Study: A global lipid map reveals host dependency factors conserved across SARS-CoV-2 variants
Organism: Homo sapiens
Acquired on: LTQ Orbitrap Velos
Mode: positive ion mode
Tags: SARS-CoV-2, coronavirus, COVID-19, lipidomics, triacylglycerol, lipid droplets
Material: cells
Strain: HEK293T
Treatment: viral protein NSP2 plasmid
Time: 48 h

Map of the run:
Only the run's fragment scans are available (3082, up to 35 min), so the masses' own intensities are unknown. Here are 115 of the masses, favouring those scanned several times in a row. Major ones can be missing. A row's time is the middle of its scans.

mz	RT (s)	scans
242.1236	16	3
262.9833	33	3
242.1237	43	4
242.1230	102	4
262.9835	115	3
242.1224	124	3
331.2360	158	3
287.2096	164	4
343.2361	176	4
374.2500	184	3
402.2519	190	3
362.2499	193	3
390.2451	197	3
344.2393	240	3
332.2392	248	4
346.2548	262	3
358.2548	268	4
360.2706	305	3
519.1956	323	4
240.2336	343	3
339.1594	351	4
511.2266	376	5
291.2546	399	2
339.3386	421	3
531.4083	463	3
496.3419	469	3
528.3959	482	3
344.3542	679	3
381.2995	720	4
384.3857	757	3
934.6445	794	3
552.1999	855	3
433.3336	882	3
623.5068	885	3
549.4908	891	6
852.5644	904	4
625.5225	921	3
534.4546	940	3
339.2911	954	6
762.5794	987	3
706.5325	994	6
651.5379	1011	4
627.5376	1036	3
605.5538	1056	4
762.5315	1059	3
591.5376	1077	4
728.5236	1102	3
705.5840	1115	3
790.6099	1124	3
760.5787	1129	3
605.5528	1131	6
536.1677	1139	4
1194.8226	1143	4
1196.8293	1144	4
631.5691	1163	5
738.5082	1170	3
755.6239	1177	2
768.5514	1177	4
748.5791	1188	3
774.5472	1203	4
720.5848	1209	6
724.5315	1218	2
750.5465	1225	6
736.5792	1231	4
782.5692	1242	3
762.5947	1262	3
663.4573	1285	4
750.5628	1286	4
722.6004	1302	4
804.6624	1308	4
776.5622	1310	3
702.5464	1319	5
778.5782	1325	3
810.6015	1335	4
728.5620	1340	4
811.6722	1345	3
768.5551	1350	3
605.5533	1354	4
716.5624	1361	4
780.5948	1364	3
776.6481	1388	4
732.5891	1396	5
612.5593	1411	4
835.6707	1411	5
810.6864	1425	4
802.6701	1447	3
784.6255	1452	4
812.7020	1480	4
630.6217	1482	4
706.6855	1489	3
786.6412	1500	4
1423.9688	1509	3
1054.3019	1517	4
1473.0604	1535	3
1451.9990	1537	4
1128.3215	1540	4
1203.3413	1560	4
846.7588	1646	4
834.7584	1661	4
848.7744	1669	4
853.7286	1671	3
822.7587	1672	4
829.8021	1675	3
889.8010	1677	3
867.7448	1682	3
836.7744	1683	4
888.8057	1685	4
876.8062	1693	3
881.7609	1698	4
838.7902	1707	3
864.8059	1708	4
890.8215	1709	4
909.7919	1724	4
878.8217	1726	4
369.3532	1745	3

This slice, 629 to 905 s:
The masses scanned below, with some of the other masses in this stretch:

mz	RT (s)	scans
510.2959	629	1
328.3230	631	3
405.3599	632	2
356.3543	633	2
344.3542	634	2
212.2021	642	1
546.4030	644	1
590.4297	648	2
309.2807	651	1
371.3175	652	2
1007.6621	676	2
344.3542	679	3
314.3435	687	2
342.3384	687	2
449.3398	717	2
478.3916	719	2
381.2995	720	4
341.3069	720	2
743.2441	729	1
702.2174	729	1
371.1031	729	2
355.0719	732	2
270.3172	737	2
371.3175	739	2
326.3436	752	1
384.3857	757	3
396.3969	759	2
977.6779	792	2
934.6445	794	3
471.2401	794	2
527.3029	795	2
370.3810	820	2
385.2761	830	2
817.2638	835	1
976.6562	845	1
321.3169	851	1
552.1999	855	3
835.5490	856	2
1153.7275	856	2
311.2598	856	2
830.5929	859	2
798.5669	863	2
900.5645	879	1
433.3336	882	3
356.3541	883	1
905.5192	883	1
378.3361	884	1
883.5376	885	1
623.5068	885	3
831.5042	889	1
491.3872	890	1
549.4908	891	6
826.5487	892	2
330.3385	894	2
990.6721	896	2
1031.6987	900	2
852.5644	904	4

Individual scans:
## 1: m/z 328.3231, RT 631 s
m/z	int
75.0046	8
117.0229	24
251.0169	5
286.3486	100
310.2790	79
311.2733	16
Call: Ion formula probably C20H42NO2+. Some main peaks are unassigned, so the spectrum may be mixed.

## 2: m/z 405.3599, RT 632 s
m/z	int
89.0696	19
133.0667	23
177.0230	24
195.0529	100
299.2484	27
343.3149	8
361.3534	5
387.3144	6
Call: Ion formula C23H49O5+; adduct and structure open. A better scan would help confirm this. Some main peaks are unassigned, so the spectrum may be mixed.

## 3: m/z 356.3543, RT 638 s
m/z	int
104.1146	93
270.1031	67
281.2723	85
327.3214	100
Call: Ion formula C22H46NO2+; adduct and structure open. Some main peaks are unassigned, so the spectrum may be mixed.

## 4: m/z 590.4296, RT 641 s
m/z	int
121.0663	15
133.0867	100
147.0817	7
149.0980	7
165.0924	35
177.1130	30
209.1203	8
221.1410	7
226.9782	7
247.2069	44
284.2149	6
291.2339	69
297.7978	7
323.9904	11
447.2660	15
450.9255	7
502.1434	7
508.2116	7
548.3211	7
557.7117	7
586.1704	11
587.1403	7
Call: Assigned product ions: 291.2339 C19H31O2+, 247.2069 C17H27O+, 165.0924 C10H13O2+. Tentatively CCCCCCCCCc1ccc(OCCOCCOCCOCCOCCOCCOCCOCCO)cc1 or a related isomer (C31H56O9, [M+NH4]+).
Chance of each structure for C31H56O9 [M+NH4]+:
  CCCCCCCCCc1ccc(OCCOCCOCCOCCOCCOCCOCCOCCO)cc1, p=0.33
  CCC(C)CCC(CC)c1ccc(OCCOCCOCCOCCOCCOCCOCCOCCO)cc1, p=0.04
  CCCCCCC(C)(C)c1ccc(OCCOCCOCCOCCOCCOCCOCCOCCO)cc1, p=0.04
  CCCCC(CCCC)c1ccc(OCCOCCOCCOCCOCCOCCOCCOCCO)cc1, p=0.03
  other, p=0.56

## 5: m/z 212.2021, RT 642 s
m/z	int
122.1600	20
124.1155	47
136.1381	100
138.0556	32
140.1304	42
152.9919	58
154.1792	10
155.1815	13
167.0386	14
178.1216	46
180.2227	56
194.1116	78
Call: Ion formula probably C13H26NO+. A better scan would help confirm this. Some main peaks are unassigned, so the spectrum may be mixed.

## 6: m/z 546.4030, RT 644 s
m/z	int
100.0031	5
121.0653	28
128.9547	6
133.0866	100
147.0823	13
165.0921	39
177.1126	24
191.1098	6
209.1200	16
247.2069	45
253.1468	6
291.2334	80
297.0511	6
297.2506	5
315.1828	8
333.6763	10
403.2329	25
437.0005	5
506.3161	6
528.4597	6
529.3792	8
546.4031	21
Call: Assigned product ions: 291.2334 C19H31O2+, 247.2069 C17H27O+, 165.0921 C10H13O2+. Tentatively CCCCCCCCCc1ccc(OCCOCCOCCOCCOCCOCCOCCO)cc1 or a related isomer (C29H52O8, [M+NH4]+).
Chance of each structure for C29H52O8 [M+NH4]+:
  CCCCCCCCCc1ccc(OCCOCCOCCOCCOCCOCCOCCO)cc1, p=0.21
  CCCCCCC(C)(C)c1ccc(OCCOCCOCCOCCOCCOCCOCCO)cc1, p=0.17
  other, p=0.62

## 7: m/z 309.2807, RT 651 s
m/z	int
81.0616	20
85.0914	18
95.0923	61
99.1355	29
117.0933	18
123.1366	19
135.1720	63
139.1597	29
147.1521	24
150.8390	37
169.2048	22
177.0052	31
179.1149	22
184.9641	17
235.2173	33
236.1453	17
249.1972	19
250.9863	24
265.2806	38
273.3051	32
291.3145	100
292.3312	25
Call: Ion formula C20H37O2+; adduct and structure open. A better scan would help confirm this. Some main peaks are unassigned, so the spectrum may be mixed.

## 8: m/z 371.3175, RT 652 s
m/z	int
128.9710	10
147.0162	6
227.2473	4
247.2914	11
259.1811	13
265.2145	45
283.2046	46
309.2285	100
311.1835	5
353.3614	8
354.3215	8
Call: Ion formula C22H43O4+; adduct and structure open. A better scan would help confirm this. Some main peaks are unassigned, so the spectrum may be mixed.

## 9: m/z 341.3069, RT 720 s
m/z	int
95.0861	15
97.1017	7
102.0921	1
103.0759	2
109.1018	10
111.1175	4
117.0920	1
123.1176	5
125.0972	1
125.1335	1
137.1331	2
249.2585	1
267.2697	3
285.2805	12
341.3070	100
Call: Fragment formulas: 285.2805 C18H37O2+, 109.1018 C8H13+, 97.1017 C7H13+, 95.0861 C7H11+. Ion formula C21H41O3+; adduct and structure open. Class: Glycerolipids.

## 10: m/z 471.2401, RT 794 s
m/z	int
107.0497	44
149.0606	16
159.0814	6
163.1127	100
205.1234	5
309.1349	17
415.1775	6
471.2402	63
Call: Peaks explained: 309.1349 C16H21O6+, 163.1127 C11H15O+, 107.0497 C7H7O+. Ion formula C27H35O7+; adduct and structure open.

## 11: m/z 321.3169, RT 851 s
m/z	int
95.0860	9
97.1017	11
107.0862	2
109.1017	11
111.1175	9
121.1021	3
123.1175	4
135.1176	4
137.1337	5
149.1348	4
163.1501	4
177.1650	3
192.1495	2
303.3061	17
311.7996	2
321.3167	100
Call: Peaks explained: 303.3061 C22H39+, 97.1017 C7H13+. Ion formula C22H41O+; adduct and structure open. Class: Fatty Acyls.

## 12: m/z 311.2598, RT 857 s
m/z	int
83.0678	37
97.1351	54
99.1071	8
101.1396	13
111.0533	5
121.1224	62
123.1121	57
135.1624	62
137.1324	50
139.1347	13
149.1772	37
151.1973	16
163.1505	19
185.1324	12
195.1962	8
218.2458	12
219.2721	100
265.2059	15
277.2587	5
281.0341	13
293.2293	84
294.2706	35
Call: Ion formula C19H35O3+; adduct and structure open. A better scan would help confirm this. Some main peaks are unassigned, so the spectrum may be mixed.

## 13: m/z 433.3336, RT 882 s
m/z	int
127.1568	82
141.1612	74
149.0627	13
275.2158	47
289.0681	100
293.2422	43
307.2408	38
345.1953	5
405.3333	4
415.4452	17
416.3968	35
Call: Ion formula C27H45O4+; adduct and structure open. A better scan would help confirm this. Some main peaks are unassigned, so the spectrum may be mixed.

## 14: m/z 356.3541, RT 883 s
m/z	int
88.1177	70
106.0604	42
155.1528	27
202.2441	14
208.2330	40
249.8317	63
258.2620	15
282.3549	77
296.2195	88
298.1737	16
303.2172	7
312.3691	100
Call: Ion formula C22H46NO2+; adduct and structure open.

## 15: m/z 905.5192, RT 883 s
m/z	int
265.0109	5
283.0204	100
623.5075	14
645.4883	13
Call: Lipid PI 38:6 (C47H79O13P, [M+Na]+); chains and positions are not fixed.

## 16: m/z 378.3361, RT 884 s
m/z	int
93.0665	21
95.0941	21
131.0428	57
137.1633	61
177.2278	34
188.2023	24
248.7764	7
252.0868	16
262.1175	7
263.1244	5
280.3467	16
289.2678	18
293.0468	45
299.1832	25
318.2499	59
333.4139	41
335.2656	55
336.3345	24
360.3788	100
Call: Ion formula probably C22H45NNaO2+. Another ion of the same compound would help confirm this. Some main peaks are unassigned, so the spectrum may be mixed.

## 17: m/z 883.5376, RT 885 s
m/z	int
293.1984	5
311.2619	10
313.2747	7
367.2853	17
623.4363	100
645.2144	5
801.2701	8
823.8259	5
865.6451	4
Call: Comes out with scan 15, and the two masses fit one molecule, C47H79O13P, as [M+Na]+ there and [M+H]+ here. That would make the ion C47H80O13P+.

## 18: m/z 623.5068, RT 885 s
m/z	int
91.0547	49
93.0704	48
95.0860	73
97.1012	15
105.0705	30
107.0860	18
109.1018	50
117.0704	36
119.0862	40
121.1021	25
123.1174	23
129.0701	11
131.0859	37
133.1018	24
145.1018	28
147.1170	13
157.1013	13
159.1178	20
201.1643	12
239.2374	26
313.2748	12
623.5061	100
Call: Peaks explained: 109.1018 C8H13+, 95.0860 C7H11+, 91.0547 C7H7+. C41H67O4+; most likely C41H68O5 as [M+H-H2O]+. No structure assigned. Class: Glycerolipids.

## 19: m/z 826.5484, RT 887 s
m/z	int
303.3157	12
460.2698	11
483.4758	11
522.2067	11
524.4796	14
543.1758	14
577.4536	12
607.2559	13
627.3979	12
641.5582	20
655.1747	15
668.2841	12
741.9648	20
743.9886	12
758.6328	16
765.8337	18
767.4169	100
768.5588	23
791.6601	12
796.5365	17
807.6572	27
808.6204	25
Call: Mass differences fit CH2O to 796.5365. Ion formula probably C41H81NO13P+. Another ion of the same compound would help confirm this. Some main peaks are unassigned, so the spectrum may be mixed.

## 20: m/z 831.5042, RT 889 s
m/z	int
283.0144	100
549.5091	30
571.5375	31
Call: A weak lead: PI 32:1, C41H77O13P, [M+Na]+.

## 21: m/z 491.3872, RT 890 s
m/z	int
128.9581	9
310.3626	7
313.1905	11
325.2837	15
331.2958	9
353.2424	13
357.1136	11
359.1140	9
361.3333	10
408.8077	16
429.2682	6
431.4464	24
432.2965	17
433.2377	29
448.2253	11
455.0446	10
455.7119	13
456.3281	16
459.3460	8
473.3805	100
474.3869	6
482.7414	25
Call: Ion formula probably C29H51N2O4+. A better scan would help confirm this.

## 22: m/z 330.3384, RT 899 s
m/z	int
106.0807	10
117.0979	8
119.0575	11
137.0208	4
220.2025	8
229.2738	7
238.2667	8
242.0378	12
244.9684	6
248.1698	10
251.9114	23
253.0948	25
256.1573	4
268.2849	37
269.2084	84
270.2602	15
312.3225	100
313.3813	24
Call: Ion formula probably C20H44NO2+. Some main peaks are unassigned, so the spectrum may be mixed.

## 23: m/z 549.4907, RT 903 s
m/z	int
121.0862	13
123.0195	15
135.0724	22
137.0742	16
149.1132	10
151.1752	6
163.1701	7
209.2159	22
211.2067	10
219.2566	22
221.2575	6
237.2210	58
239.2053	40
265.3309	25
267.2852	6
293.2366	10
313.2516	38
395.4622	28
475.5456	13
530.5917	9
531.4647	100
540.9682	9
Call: Ion formula C35H65O4+; adduct and structure open. A better scan would help confirm this. Some main peaks are unassigned, so the spectrum may be mixed.

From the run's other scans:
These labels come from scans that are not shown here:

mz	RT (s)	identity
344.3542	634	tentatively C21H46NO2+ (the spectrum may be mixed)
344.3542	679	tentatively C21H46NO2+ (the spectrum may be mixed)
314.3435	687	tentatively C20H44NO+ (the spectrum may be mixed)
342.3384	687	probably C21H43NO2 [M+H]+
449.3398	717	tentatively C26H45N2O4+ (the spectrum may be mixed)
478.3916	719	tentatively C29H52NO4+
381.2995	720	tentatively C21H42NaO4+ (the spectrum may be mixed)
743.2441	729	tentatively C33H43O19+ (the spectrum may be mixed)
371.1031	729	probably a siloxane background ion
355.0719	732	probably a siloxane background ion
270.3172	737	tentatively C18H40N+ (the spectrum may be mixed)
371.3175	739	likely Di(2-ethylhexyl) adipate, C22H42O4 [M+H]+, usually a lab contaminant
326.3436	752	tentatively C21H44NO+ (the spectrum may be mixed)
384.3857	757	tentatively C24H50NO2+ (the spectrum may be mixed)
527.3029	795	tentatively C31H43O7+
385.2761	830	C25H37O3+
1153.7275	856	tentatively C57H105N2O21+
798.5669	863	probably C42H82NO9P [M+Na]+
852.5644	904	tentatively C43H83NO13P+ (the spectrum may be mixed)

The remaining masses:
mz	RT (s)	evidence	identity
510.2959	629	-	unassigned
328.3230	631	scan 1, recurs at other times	tentatively C20H42NO2+ (the spectrum may be mixed) (perhaps background, or a peak's tail)
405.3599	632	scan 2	probably C23H49O5+ (the spectrum may be mixed)
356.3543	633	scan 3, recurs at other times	probably C22H46NO2+ (the spectrum may be mixed) (perhaps background, or a peak's tail)
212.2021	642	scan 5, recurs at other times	tentatively C13H26NO+ (the spectrum may be mixed) (perhaps background, or a peak's tail)
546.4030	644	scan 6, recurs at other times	tentatively CCCCCCCCCc1ccc(OCCOCCOCCOCCOCCOCCOCCO)cc1 or an isomer, C29H52O8 [M+NH4]+, usually a lab contaminant (perhaps background, or a peak's tail)
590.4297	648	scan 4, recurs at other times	tentatively CCCCCCCCCc1ccc(OCCOCCOCCOCCOCCOCCOCCOCCO)cc1 or an isomer, C31H56O9 [M+NH4]+, usually a lab contaminant (perhaps background, or a peak's tail)
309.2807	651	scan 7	probably C20H37O2+ (the spectrum may be mixed)
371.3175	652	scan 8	probably C22H43O4+ (the spectrum may be mixed)
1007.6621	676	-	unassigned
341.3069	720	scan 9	C21H41O3+
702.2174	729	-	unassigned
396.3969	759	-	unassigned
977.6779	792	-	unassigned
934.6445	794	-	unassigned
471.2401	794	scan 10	C27H35O7+
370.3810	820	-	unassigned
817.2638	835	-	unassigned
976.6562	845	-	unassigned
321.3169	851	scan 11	C22H41O+
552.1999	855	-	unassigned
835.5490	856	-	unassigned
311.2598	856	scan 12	probably C19H35O3+ (the spectrum may be mixed)
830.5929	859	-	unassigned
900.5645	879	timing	probably [M+NH4]+ of the molecule that gives 905.5192 (PI 38:6)
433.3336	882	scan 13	probably C27H45O4+ (the spectrum may be mixed)
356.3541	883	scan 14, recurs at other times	probably C22H46NO2+ (perhaps background, or a peak's tail)
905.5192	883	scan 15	PI 38:6, C47H79O13P [M+Na]+
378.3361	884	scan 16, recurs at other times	tentatively C22H45NNaO2+ (the spectrum may be mixed) (perhaps background, or a peak's tail)
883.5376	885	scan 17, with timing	probably [M+H]+ of the molecule that gives 905.5192 (PI 38:6)
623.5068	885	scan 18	probably C41H68O5 [M+H-H2O]+
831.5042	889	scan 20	tentatively PI 32:1, C41H77O13P [M+Na]+
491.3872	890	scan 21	tentatively C29H51N2O4+
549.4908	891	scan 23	probably C35H65O4+ (the spectrum may be mixed)
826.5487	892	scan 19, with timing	probably [M+NH4]+ of the molecule that gives 831.5042 (tentatively PI 32:1)
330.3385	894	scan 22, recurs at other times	tentatively C20H44NO2+ (the spectrum may be mixed) (perhaps background, or a peak's tail)
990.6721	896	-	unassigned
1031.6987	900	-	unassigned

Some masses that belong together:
- At 883 s, 3 masses probably come from one molecule, PI 38:6 (C47H79O13P): 905.5192 [M+Na]+, 883.5376 [M+H]+ and 900.5645 [M+NH4]+.
- At 889 s, 2 masses probably come from one molecule, tentatively PI 32:1 (C41H77O13P): 831.5042 [M+Na]+ and 826.5487 [M+NH4]+.